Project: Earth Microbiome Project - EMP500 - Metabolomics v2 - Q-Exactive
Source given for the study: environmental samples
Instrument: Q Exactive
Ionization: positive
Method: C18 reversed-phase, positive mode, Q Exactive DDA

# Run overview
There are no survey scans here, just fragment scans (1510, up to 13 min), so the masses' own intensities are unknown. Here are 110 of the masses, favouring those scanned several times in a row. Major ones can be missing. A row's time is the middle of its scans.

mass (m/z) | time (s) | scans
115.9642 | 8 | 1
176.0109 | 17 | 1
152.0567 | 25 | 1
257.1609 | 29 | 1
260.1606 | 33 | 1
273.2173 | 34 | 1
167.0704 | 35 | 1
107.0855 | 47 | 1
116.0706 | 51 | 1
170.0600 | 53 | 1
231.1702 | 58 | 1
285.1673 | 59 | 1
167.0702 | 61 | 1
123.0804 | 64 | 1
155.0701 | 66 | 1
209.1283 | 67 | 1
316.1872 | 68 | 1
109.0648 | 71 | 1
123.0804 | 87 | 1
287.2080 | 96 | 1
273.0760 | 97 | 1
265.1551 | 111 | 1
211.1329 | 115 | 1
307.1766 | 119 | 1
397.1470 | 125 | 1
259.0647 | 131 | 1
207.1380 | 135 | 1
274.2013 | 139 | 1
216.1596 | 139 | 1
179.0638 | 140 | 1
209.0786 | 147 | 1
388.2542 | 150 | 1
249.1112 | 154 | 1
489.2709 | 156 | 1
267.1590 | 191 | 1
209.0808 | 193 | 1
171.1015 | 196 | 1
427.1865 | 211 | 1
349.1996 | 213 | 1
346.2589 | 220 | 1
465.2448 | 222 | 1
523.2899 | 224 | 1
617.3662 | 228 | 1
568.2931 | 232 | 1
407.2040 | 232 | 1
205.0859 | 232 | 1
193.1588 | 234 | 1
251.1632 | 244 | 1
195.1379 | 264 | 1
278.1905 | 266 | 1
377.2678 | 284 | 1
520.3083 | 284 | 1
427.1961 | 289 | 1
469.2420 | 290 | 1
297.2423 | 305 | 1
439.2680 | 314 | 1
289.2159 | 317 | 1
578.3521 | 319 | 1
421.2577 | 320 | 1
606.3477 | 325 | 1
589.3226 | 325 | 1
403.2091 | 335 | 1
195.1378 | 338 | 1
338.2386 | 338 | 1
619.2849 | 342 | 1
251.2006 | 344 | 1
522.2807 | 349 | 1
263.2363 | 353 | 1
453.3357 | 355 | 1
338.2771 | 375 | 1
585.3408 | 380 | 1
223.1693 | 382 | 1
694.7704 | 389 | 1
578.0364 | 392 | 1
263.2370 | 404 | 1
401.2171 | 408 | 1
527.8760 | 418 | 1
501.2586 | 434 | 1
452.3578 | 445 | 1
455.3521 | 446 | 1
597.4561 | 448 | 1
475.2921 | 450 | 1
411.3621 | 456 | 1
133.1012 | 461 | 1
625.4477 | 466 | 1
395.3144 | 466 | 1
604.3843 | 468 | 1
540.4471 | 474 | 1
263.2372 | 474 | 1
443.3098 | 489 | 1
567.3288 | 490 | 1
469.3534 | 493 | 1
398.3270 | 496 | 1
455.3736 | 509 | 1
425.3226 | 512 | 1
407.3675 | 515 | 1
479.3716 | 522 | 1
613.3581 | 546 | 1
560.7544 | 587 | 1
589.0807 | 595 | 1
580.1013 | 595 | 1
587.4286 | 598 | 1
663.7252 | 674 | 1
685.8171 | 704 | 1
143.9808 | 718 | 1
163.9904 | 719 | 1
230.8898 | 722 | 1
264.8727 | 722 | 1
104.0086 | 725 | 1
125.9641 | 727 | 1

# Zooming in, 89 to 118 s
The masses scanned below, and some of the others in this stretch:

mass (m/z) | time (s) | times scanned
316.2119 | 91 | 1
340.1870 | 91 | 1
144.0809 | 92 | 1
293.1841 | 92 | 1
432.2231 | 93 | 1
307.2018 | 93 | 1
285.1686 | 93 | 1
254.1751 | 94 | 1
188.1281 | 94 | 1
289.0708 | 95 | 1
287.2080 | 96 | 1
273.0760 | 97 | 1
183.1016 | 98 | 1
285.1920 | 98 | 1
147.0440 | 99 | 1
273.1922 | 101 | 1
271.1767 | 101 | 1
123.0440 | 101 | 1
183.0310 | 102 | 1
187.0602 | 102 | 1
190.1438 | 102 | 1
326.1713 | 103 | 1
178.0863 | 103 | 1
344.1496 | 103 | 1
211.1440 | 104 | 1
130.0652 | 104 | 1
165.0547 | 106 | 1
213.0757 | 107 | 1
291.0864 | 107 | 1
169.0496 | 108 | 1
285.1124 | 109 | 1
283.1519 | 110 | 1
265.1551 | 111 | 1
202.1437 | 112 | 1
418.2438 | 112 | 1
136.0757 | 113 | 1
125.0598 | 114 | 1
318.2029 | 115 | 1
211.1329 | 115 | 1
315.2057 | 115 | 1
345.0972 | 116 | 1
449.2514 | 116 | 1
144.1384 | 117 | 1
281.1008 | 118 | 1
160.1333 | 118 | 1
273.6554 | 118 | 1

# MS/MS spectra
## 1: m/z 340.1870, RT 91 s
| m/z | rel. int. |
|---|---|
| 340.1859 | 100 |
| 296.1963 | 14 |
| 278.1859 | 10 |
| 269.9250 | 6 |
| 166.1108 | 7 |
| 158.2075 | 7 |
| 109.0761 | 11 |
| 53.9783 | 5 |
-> Ion formula probably C16H26N3O5+. (p = 0.62).
Structure candidates for C16H25N3O5 [M+H]+, most likely first:
- Xamoterol, O=C(NCCNCC(O)COc1ccc(O)cc1)N1CCOCC1, p=15%
- not listed, p=85%
Peak formulas, by exact mass:
- 340.1859: precursor
- 296.1963: C15H26N3O3+ (CO2 lost)
- 278.1859: C15H24N3O2+ (CH2O3 lost)
- 166.1108: C9H14N2O+•
- 109.0761: C6H9N2+

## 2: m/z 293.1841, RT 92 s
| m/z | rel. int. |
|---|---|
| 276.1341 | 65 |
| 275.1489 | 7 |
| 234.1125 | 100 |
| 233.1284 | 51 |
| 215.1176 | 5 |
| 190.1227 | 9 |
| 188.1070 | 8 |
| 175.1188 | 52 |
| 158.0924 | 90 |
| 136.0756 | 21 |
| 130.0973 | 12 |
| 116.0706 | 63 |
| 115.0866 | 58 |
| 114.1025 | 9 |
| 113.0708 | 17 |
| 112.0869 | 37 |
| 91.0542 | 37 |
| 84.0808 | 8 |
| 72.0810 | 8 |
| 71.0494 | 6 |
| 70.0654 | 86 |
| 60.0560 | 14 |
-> Small ions: 136.0756 C8H10NO+, 130.0973 C5H12N3O+, 116.0706 C5H10NO2+, 115.0866 C5H11N2O+, 114.1025 C5H12N3+, 113.0708 C5H9N2O+, 112.0869 C5H10N3+, 91.0542 C7H7+, 84.0808 C5H10N+, 72.0810 C4H10N+, 71.0494 C4H7O+, 70.0654 C4H8N+. Commonly read as 136.0756 (tyrosine immonium), 91.0542 (benzyl or tropylium), 70.0654 (proline immonium), though other structures fit.

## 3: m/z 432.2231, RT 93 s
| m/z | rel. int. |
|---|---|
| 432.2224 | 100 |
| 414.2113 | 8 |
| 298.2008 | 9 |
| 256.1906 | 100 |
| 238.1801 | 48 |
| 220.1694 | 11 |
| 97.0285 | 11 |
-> Composition C20H34NO9+; not identified further. (p = 0.93). Likely class: Organooxygen compounds.
Peak formulas, by exact mass:
- 432.2224: precursor
- 414.2113: C20H32NO8+ (H2O lost)
- 298.2008: C16H28NO4+
- 256.1906: C14H26NO3+
- 238.1801: C14H24NO2+
- 220.1694: C14H22NO+
- 97.0285: C5H5O2+

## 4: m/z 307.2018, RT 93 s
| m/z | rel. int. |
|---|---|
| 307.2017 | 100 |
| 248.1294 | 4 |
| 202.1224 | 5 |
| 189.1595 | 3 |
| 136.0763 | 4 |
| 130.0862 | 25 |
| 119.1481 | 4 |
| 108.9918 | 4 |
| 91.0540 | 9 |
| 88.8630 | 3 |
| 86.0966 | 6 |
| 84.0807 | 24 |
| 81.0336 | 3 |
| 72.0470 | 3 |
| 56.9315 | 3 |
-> Ion C17H27N2O3+, likely [M]+ of C17H27N2O3; structure open. (p = 0.77).
Structure candidates for C17H27N2O3 [M]+, most likely first:
- C[N+](C)(C)CCCCC(NC(=O)Cc1ccccc1)C(=O)O (in silico), p=19%
- not listed, p=81%
Peak formulas, by exact mass:
- 307.2017: precursor
- 202.1224: C13H16NO+
- 189.1595: C9H21N2O2+
- 136.0763: C8H10NO+
- 130.0862: C6H12NO2+
- 91.0540: C7H7+
- 86.0966: C5H12N+
- 84.0807: C5H10N+
- 81.0336: C5H5O+

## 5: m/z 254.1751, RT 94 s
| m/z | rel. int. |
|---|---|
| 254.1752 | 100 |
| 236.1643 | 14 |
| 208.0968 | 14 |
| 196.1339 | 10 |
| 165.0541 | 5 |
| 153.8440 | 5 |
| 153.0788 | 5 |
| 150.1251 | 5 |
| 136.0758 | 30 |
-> Composition C14H24NO3+; not identified further. (p = 0.95).
Peak formulas, by exact mass:
- 254.1752: precursor
- 236.1643: C14H22NO2+ (H2O lost)
- 196.1339: C11H18NO2+ (C3H6O lost)
- 153.0788: C8H11NO2+•
- 136.0758: C8H10NO+

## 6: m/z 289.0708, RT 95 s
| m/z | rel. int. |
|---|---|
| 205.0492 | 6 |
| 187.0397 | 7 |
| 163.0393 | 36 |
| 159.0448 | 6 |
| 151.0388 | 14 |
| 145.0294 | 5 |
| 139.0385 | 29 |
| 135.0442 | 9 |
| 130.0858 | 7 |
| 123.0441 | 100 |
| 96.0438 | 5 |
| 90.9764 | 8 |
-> Ion C15H13O6+, likely [M+H]+ of C15H12O6; structure open. (p = 0.96).
Structure candidates, most likely first:
- O=C1Cc2c(O)cc(O)cc2OC1c1ccc(O)c(O)c1 as [M+H]+, p=11%
- Leucocyanidin, Oc1cc(O)c2c(c1)OC(c1ccc(O)c(O)c1)C(O)C2O as [M+H-H2O]+, p=6%
- not listed, p=83%
Peak formulas, by exact mass:
- 205.0492: C11H9O4+ (C4H4O2 lost)
- 187.0397: C11H7O3+
- 163.0393: C9H7O3+
- 159.0448: C10H7O2+
- 151.0388: C8H7O3+
- 139.0385: C7H7O3+
- 135.0442: C8H7O2+
- 123.0441: C7H7O2+

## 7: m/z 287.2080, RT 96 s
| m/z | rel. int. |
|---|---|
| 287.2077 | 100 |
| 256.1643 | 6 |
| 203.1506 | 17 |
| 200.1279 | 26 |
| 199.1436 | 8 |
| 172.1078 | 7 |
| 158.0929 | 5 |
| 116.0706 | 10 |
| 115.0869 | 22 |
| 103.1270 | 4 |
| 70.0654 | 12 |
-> Ion C13H27N4O3+, likely [M+H]+ of C13H26N4O3; structure open. (p = 0.83). Likely class: Carboxylic acids and derivatives.
Peak formulas, by exact mass:
- 287.2077: precursor
- 203.1506: C8H19N4O2+ (C5H8O lost)
- 200.1279: C10H18NO3+ (C3H9N3 lost)
- 199.1436: C10H19N2O2+ (C3H8N2O lost)
- 172.1078: C7H14N3O2+
- 158.0929: C6H12N3O2+
- 116.0706: C5H10NO2+
- 115.0869: C5H11N2O+
- 70.0654: C4H8N+

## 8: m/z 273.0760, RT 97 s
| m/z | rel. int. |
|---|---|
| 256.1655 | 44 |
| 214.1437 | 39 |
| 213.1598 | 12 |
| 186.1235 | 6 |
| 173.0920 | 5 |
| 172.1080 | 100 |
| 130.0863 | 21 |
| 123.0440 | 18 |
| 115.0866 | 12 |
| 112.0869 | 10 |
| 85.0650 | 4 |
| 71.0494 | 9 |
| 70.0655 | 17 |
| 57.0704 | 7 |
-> Small ions: 172.1080 C7H14N3O2+, 130.0863 C6H12NO2+, 123.0440 C7H7O2+, 115.0866 C5H11N2O+, 112.0869 C5H10N3+, 71.0494 C4H7O+, 70.0655 C4H8N+, 57.0704 C4H9+. Commonly read as 70.0655 (proline immonium), though other structures fit.

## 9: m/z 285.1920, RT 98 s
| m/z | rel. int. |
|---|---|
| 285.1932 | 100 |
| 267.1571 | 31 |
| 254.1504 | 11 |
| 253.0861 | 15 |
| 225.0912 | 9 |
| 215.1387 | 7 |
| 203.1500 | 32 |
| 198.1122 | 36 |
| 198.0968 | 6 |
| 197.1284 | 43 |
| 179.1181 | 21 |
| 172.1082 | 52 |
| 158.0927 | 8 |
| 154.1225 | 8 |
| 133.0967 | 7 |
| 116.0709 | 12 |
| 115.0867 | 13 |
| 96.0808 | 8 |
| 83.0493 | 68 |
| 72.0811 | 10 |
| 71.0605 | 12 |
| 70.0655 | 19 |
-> Ion formula probably C13H25N4O3+. (p = 0.83).
Peak formulas, by exact mass:
- 285.1932: precursor
- 267.1571: C13H21N3O3+•
- 254.1504: C12H20N3O3+ (CH5N lost)
- 215.1387: C10H19N2O3+ (C3H6N2 lost)
- 203.1500: C8H19N4O2+ (C5H6O lost)
- 198.1122: C10H16NO3+ (C3H9N3 lost)
- 197.1284: C10H17N2O2+ (C3H8N2O lost)
- 179.1181: C10H15N2O+
- 172.1082: C7H14N3O2+
- 158.0927: C6H12N3O2+
- 154.1225: C9H16NO+
- 133.0967: C5H13N2O2+
- 116.0709: C5H10NO2+
- 115.0867: C5H11N2O+
- 96.0808: C6H10N+
- 83.0493: C5H7O+
- 72.0811: C4H10N+
- 71.0605: C3H7N2+
- 70.0655: C4H8N+

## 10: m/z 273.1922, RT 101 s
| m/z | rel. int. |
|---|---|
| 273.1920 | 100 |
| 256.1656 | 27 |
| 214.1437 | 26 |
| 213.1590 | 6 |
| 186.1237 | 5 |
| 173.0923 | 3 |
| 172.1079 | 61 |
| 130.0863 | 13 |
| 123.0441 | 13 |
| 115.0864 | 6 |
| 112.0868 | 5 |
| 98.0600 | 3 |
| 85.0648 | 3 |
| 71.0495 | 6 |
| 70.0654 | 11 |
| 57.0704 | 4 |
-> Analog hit: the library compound | CCCCC(=O)NCCCCN=C(N)N | [M+H]+ | delta +58.0055 | +C2H2O2. Ion C12H25N4O3+, neutral C12H24N4O3. The scaffold is a hypothesis.
Peak formulas, by exact mass:
- 273.1920: precursor
- 256.1656: C12H22N3O3+ (NH3 lost)
- 214.1437: C11H20NO3+ (CH5N3 lost)
- 213.1590: C11H21N2O2+ (CH4N2O lost)
- 173.0923: C7H13N2O3+
- 172.1079: C7H14N3O2+
- 130.0863: C6H12NO2+
- 115.0864: C5H11N2O+
- 98.0600: C5H8NO+
- 85.0648: C5H9O+
- 57.0704: C4H9+

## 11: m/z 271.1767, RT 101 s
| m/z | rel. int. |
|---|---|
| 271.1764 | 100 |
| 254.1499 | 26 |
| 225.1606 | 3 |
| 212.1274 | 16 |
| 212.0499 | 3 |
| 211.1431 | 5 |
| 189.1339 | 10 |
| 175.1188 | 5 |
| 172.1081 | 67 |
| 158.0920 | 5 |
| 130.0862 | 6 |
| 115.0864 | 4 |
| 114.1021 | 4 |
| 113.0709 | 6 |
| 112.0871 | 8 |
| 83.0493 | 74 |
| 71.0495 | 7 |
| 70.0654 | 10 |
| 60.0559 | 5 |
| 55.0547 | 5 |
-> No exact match. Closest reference: a known compound, CCC=CC(=O)NC(CCCNC(=N)N)C(=O)O ([M+H]+ 257.1608), shifted by +14.0157 (+CH2). Likely C12H22N4O3, observed as [M+H]+. Suggests one more CH2 (methylated form or homolog). The link is tentative.
Peak formulas, by exact mass:
- 271.1764: precursor
- 254.1499: C12H20N3O3+ (NH3 lost)
- 212.1274: C11H18NO3+ (CH5N3 lost)
- 211.1431: C11H19N2O2+ (CH4N2O lost)
- 189.1339: C7H17N4O2+ (C5H6O lost)
- 175.1188: C6H15N4O2+ (C6H8O lost)
- 172.1081: C7H14N3O2+ (C5H9NO lost)
- 158.0920: C6H12N3O2+
- 130.0862: C6H12NO2+
- 115.0864: C5H11N2O+
- 114.1021: C5H12N3+
- 113.0709: C5H9N2O+
- 112.0871: C5H10N3+
- 83.0493: C5H7O+
- 71.0495: C4H7O+
- 70.0654: C4H8N+
- 55.0547: C4H7+

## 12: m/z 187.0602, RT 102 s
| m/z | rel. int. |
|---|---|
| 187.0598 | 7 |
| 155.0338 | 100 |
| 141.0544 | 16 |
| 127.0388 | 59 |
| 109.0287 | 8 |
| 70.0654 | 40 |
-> Mass differences fit CH4O to 155.0338, CH2O2 to 141.0544, C2H4O2 to 127.0388. Small ions: 155.0338 C7H7O4+, 141.0544 C7H9O3+, 127.0388 C6H7O3+, 109.0287 C6H5O2+.

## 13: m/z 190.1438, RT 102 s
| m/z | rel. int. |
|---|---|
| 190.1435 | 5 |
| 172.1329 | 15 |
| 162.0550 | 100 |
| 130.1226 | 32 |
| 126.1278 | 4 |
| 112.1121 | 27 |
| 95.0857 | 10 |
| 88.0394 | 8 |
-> Ion C9H20NO3+, likely [M+H]+ of C9H19NO3; structure open. Much of the strong signal is not assigned to this ion.

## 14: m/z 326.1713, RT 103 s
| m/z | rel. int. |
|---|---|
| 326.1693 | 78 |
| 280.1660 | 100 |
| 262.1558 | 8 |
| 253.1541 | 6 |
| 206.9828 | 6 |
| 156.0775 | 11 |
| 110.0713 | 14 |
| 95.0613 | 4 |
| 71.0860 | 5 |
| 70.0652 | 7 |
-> Ion C15H24N3O5+, likely [M+H]+ of C15H23N3O5; structure open. (p = 0.92).
Structure candidates for C15H23N3O5 [M+H]+, most likely first:
- O=C(O)CCCCCCCC(=O)NC(Cc1cnc[nH]1)C(=O)O (in silico), p=15%
- not listed, p=85%
Peak formulas, by exact mass:
- 326.1693: precursor
- 280.1660: C14H22N3O3+ (CH2O2 lost)
- 262.1558: C14H20N3O2+ (CH2O2 + H2O lost)
- 253.1541: C13H21N2O3+ (C2H3NO2 lost)
- 156.0775: C6H10N3O2+
- 110.0713: C5H8N3+
- 95.0613: C5H7N2+
- 71.0860: C5H11+
- 70.0652: C4H8N+

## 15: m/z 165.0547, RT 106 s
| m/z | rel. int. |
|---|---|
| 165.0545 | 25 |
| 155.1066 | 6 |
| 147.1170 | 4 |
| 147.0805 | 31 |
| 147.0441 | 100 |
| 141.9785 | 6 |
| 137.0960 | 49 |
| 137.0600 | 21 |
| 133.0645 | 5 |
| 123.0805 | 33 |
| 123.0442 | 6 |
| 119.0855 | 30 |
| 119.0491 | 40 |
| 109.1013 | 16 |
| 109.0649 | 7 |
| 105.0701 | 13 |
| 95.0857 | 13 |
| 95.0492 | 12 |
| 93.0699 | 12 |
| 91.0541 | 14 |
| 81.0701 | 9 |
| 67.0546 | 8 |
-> Composition C9H9O3+; not identified further. (p = 1.00).
Peak formulas, by exact mass:
- 165.0545: precursor
- 147.0441: C9H7O2+ (H2O lost)
- 137.0600: C8H9O2+ (CO lost)
- 123.0442: C7H7O2+ (C2H2O lost)
- 119.0491: C8H7O+ (CH2O2 lost)
- 109.0649: C7H9O+ (C2O2 lost)
- 95.0492: C6H7O+ (C3H2O2 lost)
- 93.0699: C7H9+ (C2O3 lost)
- 91.0541: C7H7+ (C2H2O3 lost)
- 81.0701: C6H9+ (C3O3 lost)
- 67.0546: C5H7+ (C4H2O3 lost)

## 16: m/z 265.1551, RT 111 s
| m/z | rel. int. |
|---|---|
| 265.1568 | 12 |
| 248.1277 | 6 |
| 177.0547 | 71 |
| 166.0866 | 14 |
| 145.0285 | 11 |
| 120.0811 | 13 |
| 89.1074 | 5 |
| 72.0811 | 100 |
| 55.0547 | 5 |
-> Best structure, with high confidence: Feruloylputrescine, COc1cc(C=CC(=O)NCCCCN)ccc1O (C14H20N2O3, [M+H]+). (p = 0.93). Likely class: Cinnamic acids and derivatives.
Structure candidates for C14H20N2O3 [M+H]+, most likely first:
- Feruloylputrescine, COc1cc(C=CC(=O)NCCCCN)ccc1O, p=93%
- not listed, p=7%
Peak formulas, by exact mass:
- 265.1568: precursor
- 248.1277: C14H18NO3+ (NH3 lost)
- 177.0547: C10H9O3+ feruloyl acylium
- 166.0866: C9H12NO2+ (C5H9NO lost)
- 145.0285: C9H5O2+
- 120.0811: C8H10N+
- 89.1074: C4H13N2+ (piece *NCCCCN)
- 72.0811: C4H10N+ (piece *CCCCN)
- 55.0547: C4H7+

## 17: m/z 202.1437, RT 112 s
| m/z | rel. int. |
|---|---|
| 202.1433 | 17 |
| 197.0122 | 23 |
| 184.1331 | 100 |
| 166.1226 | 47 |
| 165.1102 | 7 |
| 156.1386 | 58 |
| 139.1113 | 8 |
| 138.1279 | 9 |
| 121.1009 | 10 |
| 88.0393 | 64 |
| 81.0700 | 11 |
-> Ion C10H20NO3+, likely [M+H]+ of C10H19NO3; structure open. (p = 0.90).
Peak formulas, by exact mass:
- 202.1433: precursor
- 184.1331: C10H18NO2+ (H2O lost)
- 166.1226: C10H16NO+ (2 H2O lost)
- 156.1386: C9H18NO+ (CH2O2 lost)
- 139.1113: C9H15O+ (CH5NO2 lost)
- 138.1279: C9H16N+ (CH2O2 + H2O lost)
- 121.1009: C9H13+
- 88.0393: C3H6NO2+
- 81.0700: C6H9+

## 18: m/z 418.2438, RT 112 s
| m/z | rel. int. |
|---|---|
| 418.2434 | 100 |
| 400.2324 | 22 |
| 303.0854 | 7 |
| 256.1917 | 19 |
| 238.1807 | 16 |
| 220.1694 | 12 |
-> Composition C20H36NO8+; not identified further. (p = 0.94).
Peak formulas, by exact mass:
- 418.2434: precursor
- 400.2324: C20H34NO7+ (H2O lost)
- 256.1917: C14H26NO3+
- 238.1807: C14H24NO2+
- 220.1694: C14H22NO+

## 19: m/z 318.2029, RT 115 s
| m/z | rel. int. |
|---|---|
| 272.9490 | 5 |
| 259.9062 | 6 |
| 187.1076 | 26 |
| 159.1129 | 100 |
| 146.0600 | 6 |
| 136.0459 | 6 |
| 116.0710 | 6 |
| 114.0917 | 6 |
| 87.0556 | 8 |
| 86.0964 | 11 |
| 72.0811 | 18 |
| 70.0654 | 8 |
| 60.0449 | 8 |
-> Ion C14H28N3O5+, likely [M+H]+ of C14H27N3O5; structure open. (p = 0.98).
Structure candidates for C14H27N3O5 [M+H]+, most likely first:
- Ser-Val-Leu, CC(C)CC(NC(=O)C(NC(=O)C(N)CO)C(C)C)C(=O)O, p=15%
- Ser-Val-Ile, CCC(C)C(NC(=O)C(NC(=O)C(N)CO)C(C)C)C(=O)O, p=12%
- not listed, p=73%
Peak formulas, by exact mass:
- 187.1076: C8H15N2O3+
- 159.1129: C7H15N2O2+
- 146.0600: C9H8NO+
- 116.0710: C5H10NO2+
- 114.0917: C6H12NO+
- 87.0556: C3H7N2O+
- 86.0964: C5H12N+
- 72.0811: C4H10N+
- 70.0654: C4H8N+
- 60.0449: C2H6NO+

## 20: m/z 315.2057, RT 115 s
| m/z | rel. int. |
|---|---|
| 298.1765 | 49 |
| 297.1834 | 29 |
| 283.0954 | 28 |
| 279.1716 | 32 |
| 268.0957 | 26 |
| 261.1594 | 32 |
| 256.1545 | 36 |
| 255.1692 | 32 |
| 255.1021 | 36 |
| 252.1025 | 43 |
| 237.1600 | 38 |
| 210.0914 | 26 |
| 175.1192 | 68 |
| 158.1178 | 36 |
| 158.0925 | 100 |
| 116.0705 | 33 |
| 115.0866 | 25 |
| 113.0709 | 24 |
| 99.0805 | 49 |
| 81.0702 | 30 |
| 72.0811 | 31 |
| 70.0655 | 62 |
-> Mass differences fit C6H6 to 237.1600. Small ions: 158.1178 C8H16NO2+, 116.0705 C5H10NO2+, 115.0866 C5H11N2O+, 113.0709 C5H9N2O+, 99.0805 C6H11O+, 81.0702 C6H9+, 72.0811 C4H10N+, 70.0655 C4H8N+. Commonly read as 70.0655 (proline immonium), though other structures fit.

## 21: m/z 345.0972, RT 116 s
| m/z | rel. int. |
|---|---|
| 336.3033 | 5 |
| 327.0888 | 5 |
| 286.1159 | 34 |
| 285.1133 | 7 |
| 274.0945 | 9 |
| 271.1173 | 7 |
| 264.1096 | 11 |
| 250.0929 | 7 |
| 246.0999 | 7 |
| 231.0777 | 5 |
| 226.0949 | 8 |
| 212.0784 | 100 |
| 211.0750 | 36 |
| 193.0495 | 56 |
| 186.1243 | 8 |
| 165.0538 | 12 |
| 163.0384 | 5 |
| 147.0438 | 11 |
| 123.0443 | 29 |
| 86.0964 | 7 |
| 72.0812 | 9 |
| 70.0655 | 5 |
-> Composition C18H17O7+; not identified further. A better scan would help confirm this.

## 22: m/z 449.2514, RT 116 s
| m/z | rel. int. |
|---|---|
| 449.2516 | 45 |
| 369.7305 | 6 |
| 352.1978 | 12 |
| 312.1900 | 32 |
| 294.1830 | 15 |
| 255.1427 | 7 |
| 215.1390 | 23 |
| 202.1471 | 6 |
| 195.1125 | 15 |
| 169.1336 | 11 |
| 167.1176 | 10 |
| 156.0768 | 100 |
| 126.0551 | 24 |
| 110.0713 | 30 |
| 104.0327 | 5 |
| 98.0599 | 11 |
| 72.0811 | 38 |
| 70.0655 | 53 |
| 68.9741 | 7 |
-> Ion C21H33N6O5+, likely [M+H]+ of C21H32N6O5; structure open. (p = 0.96). Likely class: Polypeptides.
Structure candidates for C21H32N6O5 [M+H]+, most likely first:
- CC(C)C(NC(=O)C1CCCN1C(=O)C1CCCN1)C(=O)NC(Cc1cnc[nH]1)C(=O)O (in silico), p=22%
- not listed, p=78%
Peak formulas, by exact mass:
- 449.2516: precursor
- 352.1978: C16H26N5O4+ (C5H7NO lost)
- 312.1900: C13H24N6O3+•
- 215.1390: C10H19N2O3+
- 195.1125: C10H15N2O2+
- 169.1336: C9H17N2O+
- 167.1176: C9H15N2O+
- 156.0768: C6H10N3O2+
- 126.0551: C6H8NO2+
- 110.0713: C5H8N3+
- 98.0599: C5H8NO+
- 72.0811: C4H10N+
- 70.0655: C4H8N+

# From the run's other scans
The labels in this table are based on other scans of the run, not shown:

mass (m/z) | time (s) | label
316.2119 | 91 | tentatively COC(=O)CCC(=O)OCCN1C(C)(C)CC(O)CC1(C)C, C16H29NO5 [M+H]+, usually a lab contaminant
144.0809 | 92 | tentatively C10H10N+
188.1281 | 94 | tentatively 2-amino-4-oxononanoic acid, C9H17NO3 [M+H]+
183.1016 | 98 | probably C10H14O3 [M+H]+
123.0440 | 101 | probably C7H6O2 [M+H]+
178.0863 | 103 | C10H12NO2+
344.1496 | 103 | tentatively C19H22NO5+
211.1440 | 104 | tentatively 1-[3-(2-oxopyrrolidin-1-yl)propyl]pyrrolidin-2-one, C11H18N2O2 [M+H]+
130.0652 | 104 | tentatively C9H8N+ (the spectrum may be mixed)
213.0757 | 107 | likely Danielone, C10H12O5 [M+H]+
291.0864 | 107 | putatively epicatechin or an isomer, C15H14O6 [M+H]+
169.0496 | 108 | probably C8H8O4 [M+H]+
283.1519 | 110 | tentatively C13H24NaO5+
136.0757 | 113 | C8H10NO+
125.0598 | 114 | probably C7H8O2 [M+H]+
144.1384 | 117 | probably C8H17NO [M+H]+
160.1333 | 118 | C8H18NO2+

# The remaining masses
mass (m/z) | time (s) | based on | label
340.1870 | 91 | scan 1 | tentatively C16H26N3O5+
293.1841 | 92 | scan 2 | unassigned
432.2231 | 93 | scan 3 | C20H34NO9+
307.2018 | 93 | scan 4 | probably C17H27N2O3 [M]+
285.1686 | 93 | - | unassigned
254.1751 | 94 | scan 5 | C14H24NO3+
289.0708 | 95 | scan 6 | probably C15H12O6 [M+H]+
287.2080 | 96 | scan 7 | probably C13H26N4O3 [M+H]+
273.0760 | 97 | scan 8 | unassigned
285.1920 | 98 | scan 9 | tentatively C13H25N4O3+
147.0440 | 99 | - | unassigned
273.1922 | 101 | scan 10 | probably C12H24N4O3 [M+H]+
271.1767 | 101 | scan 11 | probably C12H22N4O3 [M+H]+
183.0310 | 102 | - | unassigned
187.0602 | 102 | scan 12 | unassigned
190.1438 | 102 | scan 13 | probably C9H19NO3 [M+H]+ (the spectrum may be mixed)
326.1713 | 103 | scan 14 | probably C15H23N3O5 [M+H]+
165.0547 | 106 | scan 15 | C9H9O3+
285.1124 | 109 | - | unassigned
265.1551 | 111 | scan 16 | Feruloylputrescine, C14H20N2O3 [M+H]+
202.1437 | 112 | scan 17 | probably C10H19NO3 [M+H]+
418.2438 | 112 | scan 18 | C20H36NO8+
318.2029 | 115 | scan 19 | probably C14H27N3O5 [M+H]+
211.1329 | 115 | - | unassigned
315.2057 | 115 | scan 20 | unassigned
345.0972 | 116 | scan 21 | probably C18H17O7+
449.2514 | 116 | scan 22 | probably C21H32N6O5 [M+H]+
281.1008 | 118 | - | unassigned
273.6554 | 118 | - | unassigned